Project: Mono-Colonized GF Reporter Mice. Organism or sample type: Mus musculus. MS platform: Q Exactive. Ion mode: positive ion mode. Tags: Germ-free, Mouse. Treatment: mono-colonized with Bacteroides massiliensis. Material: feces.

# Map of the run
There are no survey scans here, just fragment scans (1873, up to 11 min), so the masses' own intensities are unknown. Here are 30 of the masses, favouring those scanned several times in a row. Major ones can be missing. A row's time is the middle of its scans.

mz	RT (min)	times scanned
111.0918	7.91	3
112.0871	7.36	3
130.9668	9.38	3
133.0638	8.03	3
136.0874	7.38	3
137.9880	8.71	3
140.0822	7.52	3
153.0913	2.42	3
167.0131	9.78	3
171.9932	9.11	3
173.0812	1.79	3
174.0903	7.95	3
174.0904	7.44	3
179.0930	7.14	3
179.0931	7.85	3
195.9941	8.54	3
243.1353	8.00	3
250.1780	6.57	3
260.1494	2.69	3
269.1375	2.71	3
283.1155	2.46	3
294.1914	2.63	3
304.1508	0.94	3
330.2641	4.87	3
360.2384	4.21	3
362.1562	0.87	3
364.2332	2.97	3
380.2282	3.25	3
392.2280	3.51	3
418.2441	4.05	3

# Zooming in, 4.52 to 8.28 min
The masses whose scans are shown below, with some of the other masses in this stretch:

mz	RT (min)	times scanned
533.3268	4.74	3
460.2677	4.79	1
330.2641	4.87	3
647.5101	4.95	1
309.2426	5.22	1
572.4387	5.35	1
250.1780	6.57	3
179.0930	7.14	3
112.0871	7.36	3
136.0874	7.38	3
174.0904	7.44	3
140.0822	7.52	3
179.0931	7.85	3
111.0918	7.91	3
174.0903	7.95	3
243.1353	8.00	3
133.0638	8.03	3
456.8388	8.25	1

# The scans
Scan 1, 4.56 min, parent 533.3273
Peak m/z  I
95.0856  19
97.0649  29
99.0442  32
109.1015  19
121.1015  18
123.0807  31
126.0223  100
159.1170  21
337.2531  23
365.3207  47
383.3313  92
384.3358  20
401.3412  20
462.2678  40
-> Tentatively Taurocholic acid, CC(CCC(=O)NCCS(=O)(=O)O)C1CCC2C3C(O)CC4CC(O)CCC4(C)C3CC(O)C12C or a related isomer (C26H45NO7S, [M+NH4]+). Likely class: Steroids and steroid derivatives.
Peaks: 462.2678 = C26H40NO4S+ | 159.1170 = C12H15+ | 126.0223 = C2H8NO3S+ | 109.1015 = C8H13+ | 99.0442 = C5H7O2+ | 97.0649 = C6H9O+ | 95.0856 = C7H11+

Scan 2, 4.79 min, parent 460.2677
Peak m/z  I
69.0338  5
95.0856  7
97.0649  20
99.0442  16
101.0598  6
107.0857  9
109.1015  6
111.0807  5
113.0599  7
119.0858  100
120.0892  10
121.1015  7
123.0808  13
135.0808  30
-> C25H35N5NaO2+ fits the precursor's mass; [M+Na]+ of C25H35N5O2. Structure not assigned.
Peaks: 135.0808 = C9H11O+ | 119.0858 = C9H11+ | 113.0599 = C6H9O2+ | 111.0807 = C7H11O+ | 109.1015 = C8H13+ | 107.0857 = C8H11+ | 101.0598 = C5H9O2+ | 99.0442 = C5H7O2+ | 97.0649 = C6H9O+ | 95.0856 = C7H11+ | 69.0338 = C4H5O+

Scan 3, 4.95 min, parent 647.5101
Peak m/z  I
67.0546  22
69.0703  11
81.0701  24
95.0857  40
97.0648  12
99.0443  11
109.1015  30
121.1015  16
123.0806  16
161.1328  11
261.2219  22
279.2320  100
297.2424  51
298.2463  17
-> Ranked ion formulas (unconfirmed): C36H71O9+, score 0.86. The first would be C36H70O9 as [M+H]+. If C36H71O9+: assigned product ions: 297.2424 C18H33O3+, 279.2320 C18H31O2+, 261.2219 C18H29O+, 161.1328 C12H17+, 109.1015 C8H13+, 99.0443 C5H7O2+, 97.0648 C6H9O+, 95.0857 C7H11+, 81.0701 C6H9+, 69.0703 C5H9+, 67.0546 C5H7+.

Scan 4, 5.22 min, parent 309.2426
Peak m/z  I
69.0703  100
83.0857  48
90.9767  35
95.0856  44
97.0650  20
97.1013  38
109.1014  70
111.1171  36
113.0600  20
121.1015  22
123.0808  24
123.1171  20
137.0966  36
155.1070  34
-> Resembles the [M+H-H2O]+ spectrum of FA 21:1;O2 (m/z 339.2894); the precursor differs by -C2H6. (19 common, 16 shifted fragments) That gives C19H33O3+. The link is tentative.
Peaks: 155.1070 = C9H15O2+ (C10H18O lost) | 137.0966 = C9H13O+ (C10H20O2 lost) | 123.1171 = C9H15+ (C10H18O3 lost) | 113.0600 = C6H9O2+ (C13H24O lost) | 111.1171 = C8H15+ (C11H18O3 lost) | 109.1014 = C8H13+ | 97.1013 = C7H13+ | 97.0650 = C6H9O+ | 95.0856 = C7H11+ | 83.0857 = C6H11+ | 69.0703 = C5H9+

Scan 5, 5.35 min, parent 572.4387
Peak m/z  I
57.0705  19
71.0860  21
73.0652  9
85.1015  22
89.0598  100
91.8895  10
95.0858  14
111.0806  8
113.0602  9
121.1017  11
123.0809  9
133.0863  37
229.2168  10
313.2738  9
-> Ion C28H62NO10+, likely [M+NH4]+ of C28H58O10; structure open. Likely class: Organooxygen compounds.
Structure candidates for C28H58O10 [M+NH4]+, most likely first: CCCCCCCCCCOCCOCCOCCOCCOCCOCCOCCOCCOCCO: 44% | none of these: 56%
Peaks: 313.2738 = C19H37O3+ | 229.2168 = C14H29O2+ | 133.0863 = C6H13O3+ | 113.0602 = C6H9O2+ | 111.0806 = C7H11O+ | 95.0858 = C7H11+ | 89.0598 = C4H9O2+ | 85.1015 = C6H13+ | 73.0652 = C4H9O+ | 71.0860 = C5H11+ | 57.0705 = C4H9+

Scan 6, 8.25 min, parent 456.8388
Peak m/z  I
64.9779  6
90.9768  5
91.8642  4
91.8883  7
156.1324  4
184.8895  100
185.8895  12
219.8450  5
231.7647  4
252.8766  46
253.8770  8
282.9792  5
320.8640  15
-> Reads as inorganic or metal-containing ion.

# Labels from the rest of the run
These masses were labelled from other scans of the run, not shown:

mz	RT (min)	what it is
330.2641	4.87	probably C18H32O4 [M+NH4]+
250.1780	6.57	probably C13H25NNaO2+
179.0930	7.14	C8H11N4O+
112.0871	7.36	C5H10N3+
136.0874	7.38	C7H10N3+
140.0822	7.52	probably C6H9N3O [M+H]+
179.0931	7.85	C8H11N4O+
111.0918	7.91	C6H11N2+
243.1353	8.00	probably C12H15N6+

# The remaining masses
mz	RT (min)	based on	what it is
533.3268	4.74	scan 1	tentatively Taurocholic acid or an isomer, C26H45NO7S [M+NH4]+
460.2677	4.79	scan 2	probably C25H35N5O2 [M+Na]+
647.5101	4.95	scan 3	unknown
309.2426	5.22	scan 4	C19H33O3+
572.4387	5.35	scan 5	probably C28H58O10 [M+NH4]+
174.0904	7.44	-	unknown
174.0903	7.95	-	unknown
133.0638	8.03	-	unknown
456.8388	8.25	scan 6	probably an inorganic or metal-containing ion